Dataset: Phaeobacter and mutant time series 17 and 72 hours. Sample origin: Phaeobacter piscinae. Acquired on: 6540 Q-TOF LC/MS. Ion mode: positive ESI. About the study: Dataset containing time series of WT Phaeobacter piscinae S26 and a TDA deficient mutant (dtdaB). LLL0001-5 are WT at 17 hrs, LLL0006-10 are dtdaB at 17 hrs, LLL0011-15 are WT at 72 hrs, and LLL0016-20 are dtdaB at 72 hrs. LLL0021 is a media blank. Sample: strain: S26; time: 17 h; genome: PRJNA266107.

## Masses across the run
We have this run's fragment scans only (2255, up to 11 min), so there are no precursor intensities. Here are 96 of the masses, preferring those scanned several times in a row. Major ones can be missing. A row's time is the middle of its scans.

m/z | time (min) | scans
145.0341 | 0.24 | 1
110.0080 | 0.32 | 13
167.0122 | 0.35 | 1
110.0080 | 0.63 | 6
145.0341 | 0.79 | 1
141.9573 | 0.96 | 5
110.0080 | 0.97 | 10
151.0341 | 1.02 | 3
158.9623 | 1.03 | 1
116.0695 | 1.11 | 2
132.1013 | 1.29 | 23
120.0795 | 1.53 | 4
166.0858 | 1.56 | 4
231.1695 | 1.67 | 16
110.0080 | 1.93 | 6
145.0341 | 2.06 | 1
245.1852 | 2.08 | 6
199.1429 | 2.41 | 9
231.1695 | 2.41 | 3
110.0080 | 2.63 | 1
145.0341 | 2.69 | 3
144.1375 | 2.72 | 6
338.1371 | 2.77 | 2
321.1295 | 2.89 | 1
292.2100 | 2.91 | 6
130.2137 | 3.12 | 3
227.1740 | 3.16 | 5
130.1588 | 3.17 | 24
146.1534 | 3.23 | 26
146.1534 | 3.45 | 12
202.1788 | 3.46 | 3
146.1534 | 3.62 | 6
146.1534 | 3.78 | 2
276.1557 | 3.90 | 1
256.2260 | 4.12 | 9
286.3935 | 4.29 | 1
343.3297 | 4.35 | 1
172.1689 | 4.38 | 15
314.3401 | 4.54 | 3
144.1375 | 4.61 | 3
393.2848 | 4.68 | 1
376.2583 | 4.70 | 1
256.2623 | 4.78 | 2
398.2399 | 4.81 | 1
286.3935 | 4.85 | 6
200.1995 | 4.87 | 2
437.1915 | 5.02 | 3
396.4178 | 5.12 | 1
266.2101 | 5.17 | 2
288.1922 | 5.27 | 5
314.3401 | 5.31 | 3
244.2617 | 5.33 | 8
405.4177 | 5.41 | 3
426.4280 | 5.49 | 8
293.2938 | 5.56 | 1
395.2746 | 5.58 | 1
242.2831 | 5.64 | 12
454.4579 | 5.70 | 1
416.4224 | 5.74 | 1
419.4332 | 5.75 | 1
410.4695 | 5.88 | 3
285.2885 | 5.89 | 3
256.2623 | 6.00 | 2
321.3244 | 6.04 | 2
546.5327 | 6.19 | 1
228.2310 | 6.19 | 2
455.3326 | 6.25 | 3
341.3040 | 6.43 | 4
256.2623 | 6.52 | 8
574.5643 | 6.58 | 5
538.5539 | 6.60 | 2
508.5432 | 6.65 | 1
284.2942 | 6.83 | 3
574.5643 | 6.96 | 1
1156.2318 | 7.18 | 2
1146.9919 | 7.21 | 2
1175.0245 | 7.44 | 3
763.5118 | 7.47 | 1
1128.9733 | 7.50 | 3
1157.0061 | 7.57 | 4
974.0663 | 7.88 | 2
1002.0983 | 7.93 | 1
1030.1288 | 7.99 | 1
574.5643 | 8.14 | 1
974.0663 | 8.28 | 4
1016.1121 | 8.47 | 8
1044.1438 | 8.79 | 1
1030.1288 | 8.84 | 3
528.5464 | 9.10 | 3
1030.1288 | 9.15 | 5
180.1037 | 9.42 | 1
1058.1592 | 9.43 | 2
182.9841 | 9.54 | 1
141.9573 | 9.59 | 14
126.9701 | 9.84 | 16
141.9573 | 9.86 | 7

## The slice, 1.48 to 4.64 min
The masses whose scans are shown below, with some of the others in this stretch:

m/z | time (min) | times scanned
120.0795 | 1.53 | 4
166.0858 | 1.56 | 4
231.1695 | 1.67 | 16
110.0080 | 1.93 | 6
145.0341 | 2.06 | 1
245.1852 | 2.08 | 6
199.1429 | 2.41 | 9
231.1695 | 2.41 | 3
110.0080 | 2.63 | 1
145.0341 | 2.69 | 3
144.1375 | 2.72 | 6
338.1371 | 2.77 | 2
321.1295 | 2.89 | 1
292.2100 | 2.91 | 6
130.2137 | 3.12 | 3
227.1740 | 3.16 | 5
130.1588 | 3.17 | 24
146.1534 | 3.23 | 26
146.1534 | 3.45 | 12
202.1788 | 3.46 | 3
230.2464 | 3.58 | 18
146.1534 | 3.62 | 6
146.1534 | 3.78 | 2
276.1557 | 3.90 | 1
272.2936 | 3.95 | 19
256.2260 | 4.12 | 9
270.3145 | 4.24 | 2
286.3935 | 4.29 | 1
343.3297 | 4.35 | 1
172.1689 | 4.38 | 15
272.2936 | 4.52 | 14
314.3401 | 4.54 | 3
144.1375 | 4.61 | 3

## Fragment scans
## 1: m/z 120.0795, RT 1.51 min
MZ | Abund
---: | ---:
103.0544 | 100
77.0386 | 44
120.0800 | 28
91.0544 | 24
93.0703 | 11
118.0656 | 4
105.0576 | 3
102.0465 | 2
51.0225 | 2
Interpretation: Ion formula C8H10N+; adduct and structure open. Confidence 1.00.
Annotated peaks:
  77.0386: C6H5+ loss of C2H5N
  91.0544: C7H7+ loss of CH3N
  93.0703: C7H9+ loss of HCN
  103.0544: C8H7+ loss of NH3
  120.0800: precursor

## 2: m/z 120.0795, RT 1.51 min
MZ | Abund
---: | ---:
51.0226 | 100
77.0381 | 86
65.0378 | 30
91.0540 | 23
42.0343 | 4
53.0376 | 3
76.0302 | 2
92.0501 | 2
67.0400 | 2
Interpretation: Ion formula C8H10N+; adduct and structure open. Confidence 1.00.
Annotated peaks:
  51.0226: C4H3+ loss of C4H7N
  65.0378: C5H5+ loss of C3H5N
  77.0381: C6H5+ loss of C2H5N
  91.0540: C7H7+ loss of CH3N

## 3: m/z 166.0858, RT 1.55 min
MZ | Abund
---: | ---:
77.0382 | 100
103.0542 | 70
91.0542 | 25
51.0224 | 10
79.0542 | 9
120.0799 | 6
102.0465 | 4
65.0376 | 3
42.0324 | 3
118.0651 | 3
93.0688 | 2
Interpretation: C9H11NO2, seen as [M+H]+. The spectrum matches Phenylalanine, NC(Cc1ccccc1)C(=O)O (MSI level 2). Compound class: Organic acids and derivatives / Carboxylic acids and derivatives.
Annotated peaks:
  51.0224: C4H3+
  65.0376: C5H5+
  77.0382: C6H5+ phenyl
  79.0542: C6H7+ loss of C3H5NO2
  91.0542: C7H7+ benzyl/tropylium
  93.0688: C7H9+ loss of C2H3NO2
  103.0542: C8H7+ loss of CH5NO2
  118.0651: C8H8N+ loss of CH4O2
  120.0799: C8H10N+ phenylalanine immonium

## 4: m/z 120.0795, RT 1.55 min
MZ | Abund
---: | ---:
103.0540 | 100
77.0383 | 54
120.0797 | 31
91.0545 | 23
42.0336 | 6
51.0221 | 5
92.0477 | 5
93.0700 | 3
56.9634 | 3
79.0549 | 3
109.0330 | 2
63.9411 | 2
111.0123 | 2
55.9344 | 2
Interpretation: Ion formula C8H10N+; adduct and structure open. Confidence 1.00.
Annotated peaks:
  42.0336: C2H4N+ loss of C6H6
  51.0221: C4H3+ loss of C4H7N
  77.0383: C6H5+ loss of C2H5N
  91.0545: C7H7+ loss of CH3N
  103.0540: C8H7+ loss of NH3
  120.0797: precursor

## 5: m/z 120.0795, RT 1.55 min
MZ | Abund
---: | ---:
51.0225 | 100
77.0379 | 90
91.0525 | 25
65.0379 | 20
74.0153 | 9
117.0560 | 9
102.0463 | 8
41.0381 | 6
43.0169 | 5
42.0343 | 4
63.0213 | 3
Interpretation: Ion formula C8H10N+; adduct and structure open. Confidence 1.00. Likely class: Benzene and substituted derivatives.
Annotated peaks:
  41.0381: C3H5+ loss of C5H5N
  51.0225: C4H3+ loss of C4H7N
  65.0379: C5H5+ loss of C3H5N
  77.0379: C6H5+ loss of C2H5N

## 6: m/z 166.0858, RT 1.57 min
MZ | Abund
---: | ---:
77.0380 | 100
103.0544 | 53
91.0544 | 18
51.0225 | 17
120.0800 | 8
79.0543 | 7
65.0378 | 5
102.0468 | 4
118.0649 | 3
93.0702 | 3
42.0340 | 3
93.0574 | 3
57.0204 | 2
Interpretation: Level 2: Phenylalanine | C9H11NO2 | [M+H]+ | NC(Cc1ccccc1)C(=O)O.
Annotated peaks:
  42.0340: C2H4N+
  51.0225: C4H3+
  65.0378: C5H5+
  77.0380: C6H5+ phenyl
  79.0543: C6H7+ loss of C3H5NO2
  91.0544: C7H7+ benzyl/tropylium
  93.0702: C7H9+ loss of C2H3NO2
  103.0544: C8H7+ loss of CH5NO2
  118.0649: C8H8N+ loss of CH4O2
  120.0800: C8H10N+ phenylalanine immonium

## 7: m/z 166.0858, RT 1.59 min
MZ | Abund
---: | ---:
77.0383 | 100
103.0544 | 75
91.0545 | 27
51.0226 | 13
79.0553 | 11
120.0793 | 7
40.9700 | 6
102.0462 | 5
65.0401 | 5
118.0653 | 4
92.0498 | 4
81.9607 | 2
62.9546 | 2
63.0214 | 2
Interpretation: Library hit: Phenylalanine; C9H11NO2; [M+H]+; NC(Cc1ccccc1)C(=O)O.
Annotated peaks:
  51.0226: C4H3+
  77.0383: C6H5+ phenyl
  91.0545: C7H7+ benzyl/tropylium
  103.0544: C8H7+ loss of CH5NO2
  118.0653: C8H8N+ loss of CH4O2

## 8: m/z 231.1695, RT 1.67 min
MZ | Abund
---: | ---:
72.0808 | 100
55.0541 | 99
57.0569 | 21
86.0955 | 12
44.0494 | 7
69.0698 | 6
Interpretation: Tentatively Valylleucine, CC(C)CC(NC(=O)C(N)C(C)C)C(=O)O or a related isomer (C11H22N2O3, [M+H]+). Confidence 0.60. Likely class: Carboxylic acids and derivatives.
Annotated peaks:
  44.0494: C2H6N+
  55.0541: C4H7+
  69.0698: C5H9+
  72.0808: C4H10N+
  86.0955: C5H12N+

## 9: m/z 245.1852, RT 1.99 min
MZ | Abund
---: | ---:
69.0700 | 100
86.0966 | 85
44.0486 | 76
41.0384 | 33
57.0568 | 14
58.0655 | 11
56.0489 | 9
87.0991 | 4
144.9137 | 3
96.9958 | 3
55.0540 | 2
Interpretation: Likely formula C12H24N2O3 ([M+H]+, ion C12H25N2O3+). Confidence 0.99. Likely class: Carboxylic acids and derivatives.
Annotated peaks:
  41.0384: C3H5+
  44.0486: C2H6N+
  56.0489: C3H6N+
  58.0655: C3H8N+
  69.0700: C5H9+
  86.0966: C5H12N+

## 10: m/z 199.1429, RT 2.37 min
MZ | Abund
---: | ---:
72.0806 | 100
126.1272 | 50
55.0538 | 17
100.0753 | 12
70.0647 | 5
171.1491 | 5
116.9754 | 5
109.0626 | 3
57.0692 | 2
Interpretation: Ion formula C10H19N2O2+; adduct and structure open. Confidence 1.00. Likely class: Carboxylic acids and derivatives.
Annotated peaks:
  55.0538: C4H7+
  70.0647: C4H8N+
  72.0806: C4H10N+
  100.0753: C5H10NO+ loss of C5H9NO
  126.1272: C8H16N+ loss of C2H3NO2
  171.1491: C9H19N2O+ loss of CO

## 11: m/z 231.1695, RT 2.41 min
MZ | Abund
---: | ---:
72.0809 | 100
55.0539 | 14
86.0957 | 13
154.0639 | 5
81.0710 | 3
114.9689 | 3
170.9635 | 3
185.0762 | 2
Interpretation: Likely formula C11H22N2O3 ([M+H]+, ion C11H23N2O3+). Confidence 0.99. Likely class: Carboxylic acids and derivatives.
Chance of each structure for C11H22N2O3 [M+H]+:
  Valylleucine, CC(C)CC(NC(=O)C(N)C(C)C)C(=O)O, p=0.08
  ValylIsoleucine, CCC(C)C(NC(=O)C(N)C(C)C)C(=O)O, p=0.05
  not listed, p=0.87
Annotated peaks:
  55.0539: C4H7+
  72.0809: C4H10N+
  86.0957: C5H12N+

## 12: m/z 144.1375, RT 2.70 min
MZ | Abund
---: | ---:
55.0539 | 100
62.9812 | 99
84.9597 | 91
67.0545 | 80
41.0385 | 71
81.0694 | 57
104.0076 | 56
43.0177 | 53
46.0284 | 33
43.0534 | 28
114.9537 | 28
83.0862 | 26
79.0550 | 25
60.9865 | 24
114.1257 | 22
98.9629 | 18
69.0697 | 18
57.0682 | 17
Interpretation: Likely formula C8H17NO ([M+H]+, ion C8H18NO+). Confidence 0.91.
Chance of each structure for C8H17NO [M+H]+:
  8-aminooctanal, NCCCCCCCC=O, p=0.04
  2-aminooct-4-en-1-ol, CCCC=CCC(N)CO, p=0.03
  Pseudoconhydrine, CCCC1CCC(O)CN1, p=0.03
  not listed, p=0.90
Annotated peaks:
  41.0385: C3H5+
  43.0177: C2H3O+
  43.0534: C3H7+
  46.0284: CH4NO+ loss of C7H14
  55.0539: C4H7+ loss of C4H11NO
  67.0545: C5H7+
  69.0697: C5H9+ loss of C3H9NO
  79.0550: C6H7+
  81.0694: C6H9+
  83.0862: C6H11+ loss of C2H7NO

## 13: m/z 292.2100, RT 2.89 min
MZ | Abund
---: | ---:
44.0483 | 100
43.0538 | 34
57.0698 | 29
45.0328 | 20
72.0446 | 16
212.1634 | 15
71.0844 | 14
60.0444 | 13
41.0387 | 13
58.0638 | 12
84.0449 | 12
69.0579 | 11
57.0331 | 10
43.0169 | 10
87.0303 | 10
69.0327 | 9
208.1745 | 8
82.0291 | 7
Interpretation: Likely formula C14H29NO5 ([M+H]+, ion C14H30NO5+). Confidence 0.86.
Annotated peaks:
  41.0387: C3H5+
  43.0169: C2H3O+
  43.0538: C3H7+
  44.0483: C2H6N+
  45.0328: C2H5O+
  57.0331: C3H5O+
  57.0698: C4H9+
  60.0444: C2H6NO+
  69.0327: C4H5O+
  71.0844: C5H11+
  72.0446: C3H6NO+
  82.0291: C4H4NO+
  84.0449: C4H6NO+
  212.1634: C12H22NO2+

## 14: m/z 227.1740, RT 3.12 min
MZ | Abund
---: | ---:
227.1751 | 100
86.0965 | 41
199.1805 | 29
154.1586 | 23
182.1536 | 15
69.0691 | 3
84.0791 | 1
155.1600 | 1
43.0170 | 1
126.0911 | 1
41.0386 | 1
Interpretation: Ion formula C12H23N2O2+; adduct and structure open. Confidence 1.00. Likely class: Carboxylic acids and derivatives.
Annotated peaks:
  69.0691: C5H9+
  86.0965: C5H12N+
  154.1586: C10H20N+ loss of C2H3NO2
  182.1536: C11H20NO+ loss of CH3NO
  199.1805: C11H23N2O+ loss of CO
  227.1751: precursor

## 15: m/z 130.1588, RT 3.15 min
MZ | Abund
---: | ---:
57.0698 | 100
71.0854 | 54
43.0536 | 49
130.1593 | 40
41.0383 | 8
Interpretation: Ion formula C8H20N+; adduct and structure open. Confidence 1.00.
Annotated peaks:
  41.0383: C3H5+
  43.0536: C3H7+ loss of C5H13N
  57.0698: C4H9+ loss of C4H11N
  71.0854: C5H11+ loss of C3H9N
  130.1593: precursor

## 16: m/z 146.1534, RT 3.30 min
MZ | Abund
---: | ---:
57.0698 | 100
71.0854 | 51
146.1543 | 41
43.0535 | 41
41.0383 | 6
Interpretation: Ion formula C8H20NO+; adduct and structure open. Confidence 1.00. Likely class: Organonitrogen compounds.
Annotated peaks:
  41.0383: C3H5+
  43.0535: C3H7+
  57.0698: C4H9+ loss of C4H11NO
  71.0854: C5H11+ loss of C3H9NO
  146.1543: precursor

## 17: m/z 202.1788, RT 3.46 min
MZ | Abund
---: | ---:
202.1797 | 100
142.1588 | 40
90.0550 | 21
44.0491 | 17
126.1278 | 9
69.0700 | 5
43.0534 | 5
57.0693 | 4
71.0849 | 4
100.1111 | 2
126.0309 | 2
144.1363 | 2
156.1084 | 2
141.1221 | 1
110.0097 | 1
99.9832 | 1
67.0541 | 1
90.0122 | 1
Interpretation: Likely formula C11H23NO2 ([M+H]+, ion C11H24NO2+). Confidence 0.98. Likely class: Carboxylic acids and derivatives.
Chance of each structure for C11H23NO2 [M+H]+:
  3-(octylamino)propanoic acid, CCCCCCCCNCCC(=O)O, p=0.19
  methyl 2-(octylamino)acetate, CCCCCCCCNCC(=O)OC, p=0.07
  not listed, p=0.74
Annotated peaks:
  43.0534: C3H7+
  44.0491: C2H6N+
  57.0693: C4H9+
  69.0700: C5H9+
  71.0849: C5H11+
  90.0550: C3H8NO2+
  100.1111: C6H14N+
  126.1278: C8H16N+ loss of C3H8O2
  142.1588: C9H20N+ loss of C2H4O2
  202.1797: precursor

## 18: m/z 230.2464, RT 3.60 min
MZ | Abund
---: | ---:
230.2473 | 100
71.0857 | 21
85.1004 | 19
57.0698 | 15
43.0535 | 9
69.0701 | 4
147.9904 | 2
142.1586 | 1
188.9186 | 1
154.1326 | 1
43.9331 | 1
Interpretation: Ion formula C14H32NO+; adduct and structure open. Confidence 1.00.
Annotated peaks:
  43.0535: C3H7+
  57.0698: C4H9+
  69.0701: C5H9+
  71.0857: C5H11+
  85.1004: C6H13+
  142.1586: C9H20N+ loss of C5H12O
  230.2473: precursor

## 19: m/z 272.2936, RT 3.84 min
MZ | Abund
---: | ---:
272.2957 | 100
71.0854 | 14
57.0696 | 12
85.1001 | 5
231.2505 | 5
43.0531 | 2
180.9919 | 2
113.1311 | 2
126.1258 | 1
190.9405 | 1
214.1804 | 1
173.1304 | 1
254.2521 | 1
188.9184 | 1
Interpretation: Ion formula C17H38NO+; adduct and structure open. This scan alone may not settle the call. Confidence 0.96.
Annotated peaks:
  43.0531: C3H7+
  57.0696: C4H9+
  71.0854: C5H11+
  85.1001: C6H13+
  272.2957: precursor

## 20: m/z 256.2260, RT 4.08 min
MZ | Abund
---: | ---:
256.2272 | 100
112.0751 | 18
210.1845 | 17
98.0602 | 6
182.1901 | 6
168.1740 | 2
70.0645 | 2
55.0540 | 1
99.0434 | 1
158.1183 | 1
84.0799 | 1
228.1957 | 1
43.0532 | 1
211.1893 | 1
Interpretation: Likely formula C15H29NO2 ([M+H]+, ion C15H30NO2+). Confidence 0.99.
Chance of each structure for C15H29NO2 [M+H]+:
  CCCCCCCCNC(=CC(=O)OCC)CC (in silico), p=0.07
  CCCCCCCCNC(C)=C(C)C(=O)OCC (in silico), p=0.03
  not listed, p=0.90
Annotated peaks:
  55.0540: C4H7+
  70.0645: C4H8N+
  84.0799: C5H10N+
  98.0602: C5H8NO+
  99.0434: C5H7O2+
  112.0751: C6H10NO+
  158.1183: C8H16NO2+ loss of C7H14
  168.1740: C11H22N+ loss of C4H8O2
  182.1901: C12H24N+ loss of C3H6O2
  210.1845: C13H24NO+ loss of C2H6O
  228.1957: C13H26NO2+ loss of C2H4
  256.2272: precursor

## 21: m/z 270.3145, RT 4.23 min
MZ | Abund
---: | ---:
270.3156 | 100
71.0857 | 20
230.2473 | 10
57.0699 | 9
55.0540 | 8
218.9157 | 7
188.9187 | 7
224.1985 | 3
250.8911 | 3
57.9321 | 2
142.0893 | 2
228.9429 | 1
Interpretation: Ion formula C18H40N+; adduct and structure open. Confidence 1.00.
Annotated peaks:
  55.0540: C4H7+
  57.0699: C4H9+
  71.0857: C5H11+
  270.3156: precursor

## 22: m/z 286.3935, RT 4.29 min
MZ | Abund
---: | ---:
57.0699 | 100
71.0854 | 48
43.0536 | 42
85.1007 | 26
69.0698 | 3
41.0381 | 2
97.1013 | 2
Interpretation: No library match. No formula scored well. Low-mass fragments fit 85.1007 C6H13+, 71.0854 C5H11+, 57.0699 C4H9+, 43.0536 C3H7+.

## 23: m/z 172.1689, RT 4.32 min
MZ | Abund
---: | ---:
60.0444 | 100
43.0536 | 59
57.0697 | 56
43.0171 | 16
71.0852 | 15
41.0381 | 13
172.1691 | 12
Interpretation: Ion formula C10H22NO+; adduct and structure open. Confidence 1.00.
Annotated peaks:
  41.0381: C3H5+
  43.0171: C2H3O+
  43.0536: C3H7+
  57.0697: C4H9+
  60.0444: C2H6NO+
  71.0852: C5H11+
  172.1691: precursor

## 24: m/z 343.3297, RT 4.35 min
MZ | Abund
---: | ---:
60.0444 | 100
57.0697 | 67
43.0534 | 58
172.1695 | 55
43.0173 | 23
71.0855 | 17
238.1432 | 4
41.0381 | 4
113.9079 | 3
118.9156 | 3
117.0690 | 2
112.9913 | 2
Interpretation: Ion formula C20H43N2O2+; adduct and structure open. Confidence 1.00.
Annotated peaks:
  43.0173: C2H3O+
  43.0534: C3H7+
  57.0697: C4H9+
  60.0444: C2H6NO+
  71.0855: C5H11+
  172.1695: C10H22NO+

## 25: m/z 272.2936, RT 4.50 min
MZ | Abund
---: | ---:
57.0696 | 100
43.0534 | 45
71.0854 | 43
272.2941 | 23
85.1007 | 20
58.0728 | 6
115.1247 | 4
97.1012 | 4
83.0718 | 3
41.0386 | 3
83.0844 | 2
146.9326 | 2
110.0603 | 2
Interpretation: Ion formula C17H38NO+; adduct and structure open. Confidence 1.00.
Annotated peaks:
  43.0534: C3H7+
  57.0696: C4H9+
  71.0854: C5H11+
  85.1007: C6H13+
  272.2941: precursor

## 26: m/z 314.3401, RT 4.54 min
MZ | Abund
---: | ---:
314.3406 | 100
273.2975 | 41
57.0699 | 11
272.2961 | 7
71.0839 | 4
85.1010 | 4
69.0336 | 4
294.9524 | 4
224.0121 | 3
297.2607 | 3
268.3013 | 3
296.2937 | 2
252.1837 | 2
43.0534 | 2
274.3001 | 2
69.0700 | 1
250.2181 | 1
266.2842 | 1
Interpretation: Ion formula probably C20H44NO+. This scan alone may not settle the call.

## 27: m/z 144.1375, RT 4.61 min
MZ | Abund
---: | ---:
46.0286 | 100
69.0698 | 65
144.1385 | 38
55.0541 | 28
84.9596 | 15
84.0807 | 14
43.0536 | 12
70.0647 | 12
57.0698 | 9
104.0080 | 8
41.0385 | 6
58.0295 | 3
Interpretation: Likely formula C8H17NO ([M+H]+, ion C8H18NO+). Confidence 0.97.
Annotated peaks:
  41.0385: C3H5+
  43.0536: C3H7+
  46.0286: CH4NO+ loss of C7H14
  55.0541: C4H7+ loss of C4H11NO
  57.0698: C4H9+ loss of C4H9NO
  69.0698: C5H9+ loss of C3H9NO
  70.0647: C4H8N+ loss of C4H10O
  84.0807: C5H10N+ loss of C3H8O
  144.1385: precursor

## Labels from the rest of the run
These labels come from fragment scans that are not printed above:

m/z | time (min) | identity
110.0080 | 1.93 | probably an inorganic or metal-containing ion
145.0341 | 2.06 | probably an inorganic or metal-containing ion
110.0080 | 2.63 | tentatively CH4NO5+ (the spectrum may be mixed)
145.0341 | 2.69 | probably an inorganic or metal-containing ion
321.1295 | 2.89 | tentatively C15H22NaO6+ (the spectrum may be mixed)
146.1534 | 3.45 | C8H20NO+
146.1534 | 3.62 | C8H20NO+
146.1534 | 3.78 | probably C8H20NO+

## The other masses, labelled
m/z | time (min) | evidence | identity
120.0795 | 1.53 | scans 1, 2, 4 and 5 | C8H10N+
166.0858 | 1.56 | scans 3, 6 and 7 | putatively Phenylalanine, C9H11NO2 [M+H]+
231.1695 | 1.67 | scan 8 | tentatively Valylleucine or an isomer, C11H22N2O3 [M+H]+
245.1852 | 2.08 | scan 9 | probably C12H24N2O3 [M+H]+
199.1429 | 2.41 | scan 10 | C10H19N2O2+
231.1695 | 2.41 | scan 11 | probably C11H22N2O3 [M+H]+
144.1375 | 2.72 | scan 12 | probably C8H17NO [M+H]+
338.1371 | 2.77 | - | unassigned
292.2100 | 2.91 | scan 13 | probably C14H29NO5 [M+H]+
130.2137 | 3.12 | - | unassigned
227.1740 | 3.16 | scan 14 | C12H23N2O2+
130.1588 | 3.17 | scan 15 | C8H20N+
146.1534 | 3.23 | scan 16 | C8H20NO+
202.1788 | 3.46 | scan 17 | probably C11H23NO2 [M+H]+
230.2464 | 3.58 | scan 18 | C14H32NO+
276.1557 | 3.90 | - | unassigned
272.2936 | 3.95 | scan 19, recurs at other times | probably C17H38NO+ (perhaps background, or a peak's tail)
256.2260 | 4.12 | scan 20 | probably C15H29NO2 [M+H]+
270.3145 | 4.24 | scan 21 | C18H40N+
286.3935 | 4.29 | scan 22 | unassigned
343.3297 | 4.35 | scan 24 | C20H43N2O2+
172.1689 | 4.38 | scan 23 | C10H22NO+
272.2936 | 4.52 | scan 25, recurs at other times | C17H38NO+ (perhaps background, or a peak's tail)
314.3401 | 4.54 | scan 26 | tentatively C20H44NO+
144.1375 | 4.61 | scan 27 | probably C8H17NO [M+H]+